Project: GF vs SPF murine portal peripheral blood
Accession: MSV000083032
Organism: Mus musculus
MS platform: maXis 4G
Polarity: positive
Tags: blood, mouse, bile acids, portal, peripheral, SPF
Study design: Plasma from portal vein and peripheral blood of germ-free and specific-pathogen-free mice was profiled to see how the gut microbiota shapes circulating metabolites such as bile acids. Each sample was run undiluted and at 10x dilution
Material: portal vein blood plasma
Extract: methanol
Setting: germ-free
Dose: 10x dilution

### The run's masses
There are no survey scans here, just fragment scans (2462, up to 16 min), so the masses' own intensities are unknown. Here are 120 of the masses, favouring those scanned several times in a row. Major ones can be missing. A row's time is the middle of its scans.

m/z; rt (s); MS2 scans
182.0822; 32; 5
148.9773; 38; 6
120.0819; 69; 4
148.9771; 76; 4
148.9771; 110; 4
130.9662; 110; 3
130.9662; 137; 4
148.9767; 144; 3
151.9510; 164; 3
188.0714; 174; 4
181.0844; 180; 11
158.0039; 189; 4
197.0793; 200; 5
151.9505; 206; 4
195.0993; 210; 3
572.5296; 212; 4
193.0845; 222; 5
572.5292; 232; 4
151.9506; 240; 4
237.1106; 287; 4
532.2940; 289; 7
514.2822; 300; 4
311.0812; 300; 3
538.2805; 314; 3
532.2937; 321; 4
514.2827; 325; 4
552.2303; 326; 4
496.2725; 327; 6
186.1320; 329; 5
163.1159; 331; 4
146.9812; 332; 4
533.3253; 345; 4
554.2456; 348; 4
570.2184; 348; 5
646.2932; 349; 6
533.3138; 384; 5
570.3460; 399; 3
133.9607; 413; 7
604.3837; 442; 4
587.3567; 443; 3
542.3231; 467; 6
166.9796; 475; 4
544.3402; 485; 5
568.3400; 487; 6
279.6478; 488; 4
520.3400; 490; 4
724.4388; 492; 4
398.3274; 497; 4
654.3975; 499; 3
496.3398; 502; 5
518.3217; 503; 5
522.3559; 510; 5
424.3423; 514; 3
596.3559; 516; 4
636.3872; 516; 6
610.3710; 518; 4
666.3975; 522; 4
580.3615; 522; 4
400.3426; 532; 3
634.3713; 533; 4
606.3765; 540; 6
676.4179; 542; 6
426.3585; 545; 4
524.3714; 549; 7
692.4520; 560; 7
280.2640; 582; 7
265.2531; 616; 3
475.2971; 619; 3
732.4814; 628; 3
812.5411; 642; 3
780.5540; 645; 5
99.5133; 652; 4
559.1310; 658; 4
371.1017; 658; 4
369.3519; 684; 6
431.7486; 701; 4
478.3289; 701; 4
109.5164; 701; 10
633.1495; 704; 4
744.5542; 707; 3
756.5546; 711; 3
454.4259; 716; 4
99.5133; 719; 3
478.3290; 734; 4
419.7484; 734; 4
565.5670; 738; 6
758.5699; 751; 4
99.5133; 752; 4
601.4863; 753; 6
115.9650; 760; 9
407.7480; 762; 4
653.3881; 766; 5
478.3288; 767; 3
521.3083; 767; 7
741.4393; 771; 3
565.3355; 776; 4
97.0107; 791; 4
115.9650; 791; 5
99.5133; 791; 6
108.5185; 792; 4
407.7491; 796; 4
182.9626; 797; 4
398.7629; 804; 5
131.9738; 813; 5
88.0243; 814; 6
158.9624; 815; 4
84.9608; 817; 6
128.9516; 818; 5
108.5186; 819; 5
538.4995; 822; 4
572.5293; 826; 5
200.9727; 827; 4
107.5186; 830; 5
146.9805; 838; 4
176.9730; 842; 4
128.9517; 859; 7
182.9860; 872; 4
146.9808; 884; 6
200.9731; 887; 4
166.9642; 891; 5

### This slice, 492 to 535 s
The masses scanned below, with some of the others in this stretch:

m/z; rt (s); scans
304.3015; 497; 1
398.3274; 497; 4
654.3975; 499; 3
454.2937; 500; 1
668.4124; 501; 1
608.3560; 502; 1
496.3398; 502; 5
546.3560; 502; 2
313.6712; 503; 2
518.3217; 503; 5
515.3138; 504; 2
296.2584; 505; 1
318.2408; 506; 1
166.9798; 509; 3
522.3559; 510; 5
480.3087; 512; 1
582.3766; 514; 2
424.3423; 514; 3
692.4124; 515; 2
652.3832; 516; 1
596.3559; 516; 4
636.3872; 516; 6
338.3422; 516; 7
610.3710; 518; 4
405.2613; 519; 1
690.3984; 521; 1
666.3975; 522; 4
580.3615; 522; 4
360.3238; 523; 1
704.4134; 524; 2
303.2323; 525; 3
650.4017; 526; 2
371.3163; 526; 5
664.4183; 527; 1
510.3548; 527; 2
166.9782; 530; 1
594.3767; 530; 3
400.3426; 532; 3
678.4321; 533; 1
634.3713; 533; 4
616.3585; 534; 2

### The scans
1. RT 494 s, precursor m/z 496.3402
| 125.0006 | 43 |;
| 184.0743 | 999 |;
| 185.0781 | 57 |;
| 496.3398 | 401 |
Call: Composition C24H51NO7P+; not identified further. (p = 0.99). Likely class: Glycerophospholipids.
Fragment ions: 125.0006 C2H6O4P+; 184.0743 C5H15NO4P+; 496.3398 precursor

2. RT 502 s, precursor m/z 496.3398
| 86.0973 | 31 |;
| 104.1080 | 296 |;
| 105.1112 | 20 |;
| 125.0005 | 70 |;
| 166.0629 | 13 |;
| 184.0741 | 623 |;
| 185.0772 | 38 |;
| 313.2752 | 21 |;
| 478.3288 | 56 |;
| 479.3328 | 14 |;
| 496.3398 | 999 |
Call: [M+H]+ of LPC 16:0, C24H50NO7P (rule-based lipid annotation).
Fragment ions: 86.0973 C5H12N+; 104.1080 C5H14NO+; 125.0005 C2H6O4P+; 184.0741 C5H15NO4P+; 478.3288 C24H49NO6P+ (H2O lost); 496.3398 precursor

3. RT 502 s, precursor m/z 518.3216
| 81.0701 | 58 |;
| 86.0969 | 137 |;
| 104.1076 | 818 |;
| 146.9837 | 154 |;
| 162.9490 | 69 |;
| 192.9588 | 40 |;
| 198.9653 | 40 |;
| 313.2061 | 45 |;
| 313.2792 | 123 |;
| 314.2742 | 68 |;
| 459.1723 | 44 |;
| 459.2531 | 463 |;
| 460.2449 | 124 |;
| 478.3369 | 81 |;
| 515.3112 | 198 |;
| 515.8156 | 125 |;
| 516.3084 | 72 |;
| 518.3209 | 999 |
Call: Elutes with scan 2, and together they fit one molecule, C24H50NO7P, as [M+H]+ there and [M+Na]+ here. [M+Na]+ of C24H50NO7P. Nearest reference: LPC 16:0; the fit is partial.
Fragment ions: 86.0969 C5H12N+; 104.1076 C5H14NO+; 313.2792 C22H35N+•; 459.2531 C21H41NaO7P+ (C3H9N lost); 518.3209 precursor

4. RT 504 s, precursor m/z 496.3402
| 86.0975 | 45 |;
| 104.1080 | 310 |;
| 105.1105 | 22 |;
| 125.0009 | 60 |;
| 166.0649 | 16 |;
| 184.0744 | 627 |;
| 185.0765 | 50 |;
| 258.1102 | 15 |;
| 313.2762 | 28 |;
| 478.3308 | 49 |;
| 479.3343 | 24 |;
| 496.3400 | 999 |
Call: Level 3: LPC 16:0 | C24H50NO7P | [M+H]+. Branching and the place of the chain on the backbone are not determined.
Fragment ions: 86.0975 C5H12N+; 104.1080 C5H14NO+; 125.0009 C2H6O4P+; 184.0744 C5H15NO4P+; 313.2762 C19H37O3+ (C5H14NO4P lost); 478.3308 C24H49NO6P+ (H2O lost); 496.3400 precursor

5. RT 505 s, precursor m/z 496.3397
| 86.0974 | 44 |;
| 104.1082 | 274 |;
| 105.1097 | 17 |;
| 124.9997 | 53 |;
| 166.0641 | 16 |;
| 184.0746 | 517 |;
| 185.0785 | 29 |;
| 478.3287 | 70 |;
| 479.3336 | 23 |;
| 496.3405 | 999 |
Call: LPC 16:0, C24H50NO7P, [M+H]+; lysophosphatidylcholine by its class-specific fragments.
Fragment ions: 86.0974 C5H12N+; 104.1082 C5H14NO+; 124.9997 C2H6O4P+; 184.0746 C5H15NO4P+; 478.3287 C24H49NO6P+ (H2O lost); 496.3405 precursor

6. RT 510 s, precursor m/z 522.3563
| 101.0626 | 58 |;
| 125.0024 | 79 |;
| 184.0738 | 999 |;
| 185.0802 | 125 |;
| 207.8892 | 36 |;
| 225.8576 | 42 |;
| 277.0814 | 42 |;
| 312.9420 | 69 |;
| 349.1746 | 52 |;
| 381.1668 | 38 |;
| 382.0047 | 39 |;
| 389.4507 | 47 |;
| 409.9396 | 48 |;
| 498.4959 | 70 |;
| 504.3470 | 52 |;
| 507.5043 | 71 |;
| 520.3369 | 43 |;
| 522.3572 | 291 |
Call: Composition C26H53NO7P+; not identified further. (p = 0.98).
Fragment ions: 184.0738 C5H15NO4P+; 504.3470 C26H51NO6P+ (H2O lost); 522.3572 precursor

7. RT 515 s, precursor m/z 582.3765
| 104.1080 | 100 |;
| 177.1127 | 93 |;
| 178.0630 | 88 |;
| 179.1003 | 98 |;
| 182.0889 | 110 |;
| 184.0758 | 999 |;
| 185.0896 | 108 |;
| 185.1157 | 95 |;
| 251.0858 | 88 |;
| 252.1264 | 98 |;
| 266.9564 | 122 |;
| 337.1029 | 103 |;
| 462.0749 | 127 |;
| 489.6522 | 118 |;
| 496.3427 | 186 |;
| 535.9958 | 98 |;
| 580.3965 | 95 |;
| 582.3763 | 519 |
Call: Tentative composition C28H57NO9P+. (p = 0.69). Likely class: Glycerophospholipids.
Fragment ions: 104.1080 C5H14NO+; 177.1127 C8H17O4+; 178.0630 C6H13NO3P+; 184.0758 C12H10NO+; 496.3427 C24H51NO7P+ (C4H6O2 lost); 582.3763 precursor

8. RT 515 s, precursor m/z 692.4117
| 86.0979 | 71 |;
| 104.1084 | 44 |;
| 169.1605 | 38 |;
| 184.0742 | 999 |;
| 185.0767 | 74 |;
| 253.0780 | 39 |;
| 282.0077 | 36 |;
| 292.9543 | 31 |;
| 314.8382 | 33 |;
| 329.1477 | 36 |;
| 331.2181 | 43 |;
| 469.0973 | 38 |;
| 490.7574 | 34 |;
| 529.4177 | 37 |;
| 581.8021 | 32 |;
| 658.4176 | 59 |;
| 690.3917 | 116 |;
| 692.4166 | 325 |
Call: Ion C34H63NO11P+, likely [M+H]+ of C34H62NO11P; structure open. A better scan would help confirm this. (p = 0.82).
Fragment ions: 104.1084 C5H14NO+; 184.0742 C5H15NO4P+; 692.4166 precursor

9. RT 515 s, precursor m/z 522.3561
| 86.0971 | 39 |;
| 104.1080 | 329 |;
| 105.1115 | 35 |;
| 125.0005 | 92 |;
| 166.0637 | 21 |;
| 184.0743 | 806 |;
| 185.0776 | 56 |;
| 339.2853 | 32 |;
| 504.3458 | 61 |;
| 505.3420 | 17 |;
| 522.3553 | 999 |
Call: [M+H]+ of LPC 18:1, C26H52NO7P (rule-based lipid annotation).
Fragment ions: 86.0971 C5H12N+; 104.1080 C5H14NO+; 125.0005 C2H6O4P+; 184.0743 C5H15NO4P+; 504.3458 C26H51NO6P+ (H2O lost); 522.3553 precursor

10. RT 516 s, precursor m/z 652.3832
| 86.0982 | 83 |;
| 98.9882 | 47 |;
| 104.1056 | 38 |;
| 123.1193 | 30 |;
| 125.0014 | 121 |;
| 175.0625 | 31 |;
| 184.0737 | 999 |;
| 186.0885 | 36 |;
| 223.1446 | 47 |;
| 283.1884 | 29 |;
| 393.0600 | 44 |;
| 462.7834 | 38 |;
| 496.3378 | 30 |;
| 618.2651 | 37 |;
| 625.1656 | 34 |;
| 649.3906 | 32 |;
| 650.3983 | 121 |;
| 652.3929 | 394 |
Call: Tentative composition C31H59NO11P+.
Fragment ions: 125.0014 C2H6O4P+; 184.0737 C5H15NO4P+

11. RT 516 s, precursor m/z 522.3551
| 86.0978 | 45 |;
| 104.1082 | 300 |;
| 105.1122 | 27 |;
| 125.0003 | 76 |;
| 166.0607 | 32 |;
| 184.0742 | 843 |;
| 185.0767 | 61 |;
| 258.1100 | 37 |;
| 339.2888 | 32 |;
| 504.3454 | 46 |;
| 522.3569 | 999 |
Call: LPC 18:1, C26H52NO7P, [M+H]+; lysophosphatidylcholine by its class-specific fragments. Double-bond position and branching are not determined.
Fragment ions: 86.0978 C5H12N+; 104.1082 C5H14NO+; 125.0003 C2H6O4P+; 184.0742 C5H15NO4P+; 258.1100 C8H21NO6P+; 504.3454 C26H51NO6P+ (H2O lost); 522.3569 precursor

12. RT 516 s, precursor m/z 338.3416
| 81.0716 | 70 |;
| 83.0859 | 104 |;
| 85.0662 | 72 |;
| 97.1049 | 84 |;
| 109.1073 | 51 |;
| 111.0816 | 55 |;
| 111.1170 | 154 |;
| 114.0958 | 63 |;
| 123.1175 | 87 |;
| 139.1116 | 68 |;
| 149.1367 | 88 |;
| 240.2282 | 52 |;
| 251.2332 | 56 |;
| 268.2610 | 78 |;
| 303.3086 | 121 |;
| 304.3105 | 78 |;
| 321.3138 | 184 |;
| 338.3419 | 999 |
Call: Composition C22H44NO+; not identified further. A better scan would help confirm this.

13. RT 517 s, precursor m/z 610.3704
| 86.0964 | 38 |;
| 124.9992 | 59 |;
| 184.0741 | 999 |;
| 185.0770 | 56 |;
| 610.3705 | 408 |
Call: Composition C29H57NO10P+; not identified further. (p = 0.99).
Fragment ions: 184.0741 C5H15NO4P+; 610.3705 precursor

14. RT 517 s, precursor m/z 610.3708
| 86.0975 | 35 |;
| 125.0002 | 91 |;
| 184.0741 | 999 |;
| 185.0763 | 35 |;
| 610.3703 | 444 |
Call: Composition C29H57NO10P+; not identified further. (p = 0.99).
Fragment ions: 125.0002 C2H6O4P+; 184.0741 C5H15NO4P+; 610.3703 precursor

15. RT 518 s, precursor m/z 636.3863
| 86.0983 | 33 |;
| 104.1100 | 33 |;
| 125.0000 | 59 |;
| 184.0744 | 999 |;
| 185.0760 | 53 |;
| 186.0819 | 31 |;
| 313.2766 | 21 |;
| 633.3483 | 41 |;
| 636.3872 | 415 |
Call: Composition C31H59NO10P+; not identified further. (p = 0.98).
Fragment ions: 125.0000 C2H6O4P+; 184.0744 C5H15NO4P+; 636.3872 precursor

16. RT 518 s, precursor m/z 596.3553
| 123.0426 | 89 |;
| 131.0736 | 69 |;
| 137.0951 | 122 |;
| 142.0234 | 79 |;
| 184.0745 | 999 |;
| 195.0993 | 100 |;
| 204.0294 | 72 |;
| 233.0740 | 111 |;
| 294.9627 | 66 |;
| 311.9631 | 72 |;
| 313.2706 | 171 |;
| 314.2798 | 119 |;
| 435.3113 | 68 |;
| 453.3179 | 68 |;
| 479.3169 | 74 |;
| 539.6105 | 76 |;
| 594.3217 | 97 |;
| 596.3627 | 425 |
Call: Tentative composition C28H55NO10P+. A better scan would help confirm this. (p = 0.70).
Fragment ions: 184.0745 C5H15NO4P+; 204.0294 C10H6NO4+; 435.3113 C26H43O5+; 453.3179 C26H46O4P+; 479.3169 C24H48O7P+ (C4H7NO3 lost); 596.3627 precursor

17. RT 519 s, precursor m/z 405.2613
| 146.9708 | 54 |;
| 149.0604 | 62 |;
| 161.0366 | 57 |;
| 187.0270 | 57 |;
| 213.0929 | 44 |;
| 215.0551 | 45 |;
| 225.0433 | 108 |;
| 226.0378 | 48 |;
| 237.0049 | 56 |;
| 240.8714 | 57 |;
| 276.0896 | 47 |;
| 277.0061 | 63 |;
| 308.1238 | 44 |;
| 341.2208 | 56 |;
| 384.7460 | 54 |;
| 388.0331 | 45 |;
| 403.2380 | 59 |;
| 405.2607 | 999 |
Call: Tentative composition C22H38NaO5+. This ion alone may not settle the call.

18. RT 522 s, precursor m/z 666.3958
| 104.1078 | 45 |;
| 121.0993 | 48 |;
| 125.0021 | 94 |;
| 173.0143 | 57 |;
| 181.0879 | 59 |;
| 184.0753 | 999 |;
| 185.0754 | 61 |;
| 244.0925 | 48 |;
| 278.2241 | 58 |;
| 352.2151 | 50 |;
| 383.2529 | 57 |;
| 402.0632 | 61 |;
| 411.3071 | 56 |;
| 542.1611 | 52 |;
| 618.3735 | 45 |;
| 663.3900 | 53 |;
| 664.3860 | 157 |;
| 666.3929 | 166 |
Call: Probably PC 24:2;O3, C32H60NO11P, as [M+H]+. (p = 0.83).
Fragment ions: 104.1078 C5H14NO+; 181.0879 C10H13O3+; 184.0753 C5H15NO4P+; 352.2151 C19H30NO5+

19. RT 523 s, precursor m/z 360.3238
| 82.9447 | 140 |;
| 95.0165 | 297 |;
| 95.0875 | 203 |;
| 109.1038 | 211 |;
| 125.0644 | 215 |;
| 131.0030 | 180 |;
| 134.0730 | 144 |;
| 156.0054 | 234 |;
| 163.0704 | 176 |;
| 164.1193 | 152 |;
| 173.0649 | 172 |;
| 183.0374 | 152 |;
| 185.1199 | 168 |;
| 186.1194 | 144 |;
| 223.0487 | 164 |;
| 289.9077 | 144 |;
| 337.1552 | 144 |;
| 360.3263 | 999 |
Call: Composition C22H43NNaO+; not identified further. This ion alone may not settle the call. Some main peaks are unassigned, so the spectrum may be mixed.

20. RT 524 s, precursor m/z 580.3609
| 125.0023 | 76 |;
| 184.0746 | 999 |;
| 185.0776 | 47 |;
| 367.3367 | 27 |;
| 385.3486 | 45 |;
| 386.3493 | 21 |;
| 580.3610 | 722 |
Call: Ion C28H55NO9P+, likely [M+H]+ of C28H54NO9P; structure open. (p = 0.90). Likely class: Glycerophospholipids.
Fragment ions: 184.0746 C5H15NO4P+; 385.3486 C27H45O+; 580.3610 precursor

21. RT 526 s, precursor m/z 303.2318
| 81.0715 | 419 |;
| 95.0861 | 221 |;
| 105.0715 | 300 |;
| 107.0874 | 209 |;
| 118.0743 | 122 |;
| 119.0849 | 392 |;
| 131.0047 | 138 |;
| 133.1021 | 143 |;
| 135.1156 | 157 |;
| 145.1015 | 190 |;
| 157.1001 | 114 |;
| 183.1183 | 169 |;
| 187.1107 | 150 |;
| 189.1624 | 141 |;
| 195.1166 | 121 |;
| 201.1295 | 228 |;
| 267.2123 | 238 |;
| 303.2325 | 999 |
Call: Composition C20H31O2+; not identified further. A better scan would help confirm this.

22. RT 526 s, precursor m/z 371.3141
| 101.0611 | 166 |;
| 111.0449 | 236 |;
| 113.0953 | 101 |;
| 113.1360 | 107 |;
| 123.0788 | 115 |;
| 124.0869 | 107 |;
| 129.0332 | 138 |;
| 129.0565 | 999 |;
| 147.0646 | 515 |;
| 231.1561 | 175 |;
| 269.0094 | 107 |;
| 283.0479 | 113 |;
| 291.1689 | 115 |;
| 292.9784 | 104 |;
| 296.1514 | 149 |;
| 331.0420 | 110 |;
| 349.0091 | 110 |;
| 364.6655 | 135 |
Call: Tentative composition C22H43O4+. Some main peaks are unassigned, so the spectrum may be mixed.

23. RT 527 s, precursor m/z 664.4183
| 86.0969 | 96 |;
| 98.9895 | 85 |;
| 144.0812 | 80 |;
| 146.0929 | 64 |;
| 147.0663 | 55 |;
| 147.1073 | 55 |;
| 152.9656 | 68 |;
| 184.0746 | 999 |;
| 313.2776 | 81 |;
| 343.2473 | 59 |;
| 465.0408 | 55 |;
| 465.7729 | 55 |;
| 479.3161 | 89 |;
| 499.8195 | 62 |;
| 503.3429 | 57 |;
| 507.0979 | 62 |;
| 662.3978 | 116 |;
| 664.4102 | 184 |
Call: No confident match or formula.

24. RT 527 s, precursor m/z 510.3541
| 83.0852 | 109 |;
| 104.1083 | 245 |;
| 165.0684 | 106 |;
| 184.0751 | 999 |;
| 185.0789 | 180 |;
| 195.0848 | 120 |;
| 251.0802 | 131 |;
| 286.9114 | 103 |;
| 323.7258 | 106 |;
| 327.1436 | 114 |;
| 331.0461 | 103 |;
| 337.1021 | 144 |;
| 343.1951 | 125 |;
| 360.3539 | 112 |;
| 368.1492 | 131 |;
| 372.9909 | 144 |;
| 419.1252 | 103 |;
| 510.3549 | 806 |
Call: Fragments are those of a lysophosphatidylcholine. Mass fits LPC 17:0, C25H52NO7P, as [M+H]+.
Fragment ions: 83.0852 C6H11+; 104.1083 C5H14NO+; 165.0684 C6H14O3P+; 184.0751 C5H15NO4P+; 510.3549 precursor

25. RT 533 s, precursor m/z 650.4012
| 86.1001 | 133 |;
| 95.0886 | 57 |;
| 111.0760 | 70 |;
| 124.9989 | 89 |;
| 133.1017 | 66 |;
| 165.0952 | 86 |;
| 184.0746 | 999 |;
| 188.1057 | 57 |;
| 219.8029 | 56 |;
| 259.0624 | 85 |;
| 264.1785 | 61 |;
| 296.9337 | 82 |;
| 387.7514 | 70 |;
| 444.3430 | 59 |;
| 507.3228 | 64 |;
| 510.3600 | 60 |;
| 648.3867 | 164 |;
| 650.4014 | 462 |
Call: Tentative composition C32H61NO10P+. (p = 0.71).
Fragment ions: 133.1017 C10H13+; 184.0746 C5H15NO4P+; 259.0624 C14H11O5+; 507.3228 C29H48O5P+; 510.3600 C25H53NO7P+ (C7H8O3 lost); 650.4014 precursor

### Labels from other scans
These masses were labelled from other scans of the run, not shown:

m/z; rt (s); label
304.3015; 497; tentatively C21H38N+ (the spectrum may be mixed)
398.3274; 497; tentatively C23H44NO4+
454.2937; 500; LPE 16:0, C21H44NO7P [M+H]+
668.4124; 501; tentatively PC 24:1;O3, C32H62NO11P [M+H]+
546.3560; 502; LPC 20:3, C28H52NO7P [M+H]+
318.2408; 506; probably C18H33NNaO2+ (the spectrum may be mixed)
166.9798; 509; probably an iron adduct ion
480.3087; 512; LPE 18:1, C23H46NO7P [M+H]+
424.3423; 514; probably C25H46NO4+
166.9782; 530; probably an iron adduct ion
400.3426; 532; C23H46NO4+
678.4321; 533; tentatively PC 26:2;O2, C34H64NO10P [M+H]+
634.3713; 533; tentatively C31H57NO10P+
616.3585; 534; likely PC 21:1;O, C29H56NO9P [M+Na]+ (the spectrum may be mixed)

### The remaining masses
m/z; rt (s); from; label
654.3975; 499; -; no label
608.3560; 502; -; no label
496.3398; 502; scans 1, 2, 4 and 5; LPC 16:0, C24H50NO7P [M+H]+
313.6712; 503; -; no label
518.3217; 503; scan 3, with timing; probably [M+Na]+ of the molecule that gives 496.3398 (LPC 16:0)
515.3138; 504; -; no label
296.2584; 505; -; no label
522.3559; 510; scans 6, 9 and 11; LPC 18:1, C26H52NO7P [M+H]+
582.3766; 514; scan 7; tentatively C28H57NO9P+
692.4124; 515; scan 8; probably C34H62NO11P [M+H]+
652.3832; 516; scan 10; tentatively C31H59NO11P+
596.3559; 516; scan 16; tentatively C28H55NO10P+
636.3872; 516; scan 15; C31H59NO10P+
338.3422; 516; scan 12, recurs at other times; probably C22H44NO+ (perhaps background, or a peak's tail)
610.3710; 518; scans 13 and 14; C29H57NO10P+
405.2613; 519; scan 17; tentatively C22H38NaO5+
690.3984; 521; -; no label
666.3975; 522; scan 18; likely PC 24:2;O3, C32H60NO11P [M+H]+
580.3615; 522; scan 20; probably C28H54NO9P [M+H]+
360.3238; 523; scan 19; probably C22H43NNaO+ (the spectrum may be mixed)
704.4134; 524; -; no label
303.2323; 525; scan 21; probably C20H31O2+
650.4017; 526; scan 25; tentatively C32H61NO10P+
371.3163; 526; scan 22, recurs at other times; tentatively C22H43O4+ (the spectrum may be mixed) (perhaps background, or a peak's tail)
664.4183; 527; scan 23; no label
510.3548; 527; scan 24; LPC 17:0, C25H52NO7P [M+H]+
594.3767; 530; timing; probably [M+H]+ of the molecule that gives 616.3585 (likely PC 21:1;O)

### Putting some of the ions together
- At 502 s, 2 masses probably come from one molecule, LPC 16:0 (C24H50NO7P): 496.3398 [M+H]+ and 518.3217 [M+Na]+.
- At 534 s, 2 masses probably come from one molecule, likely PC 21:1;O (C29H56NO9P): 616.3585 [M+Na]+ and 594.3767 [M+H]+.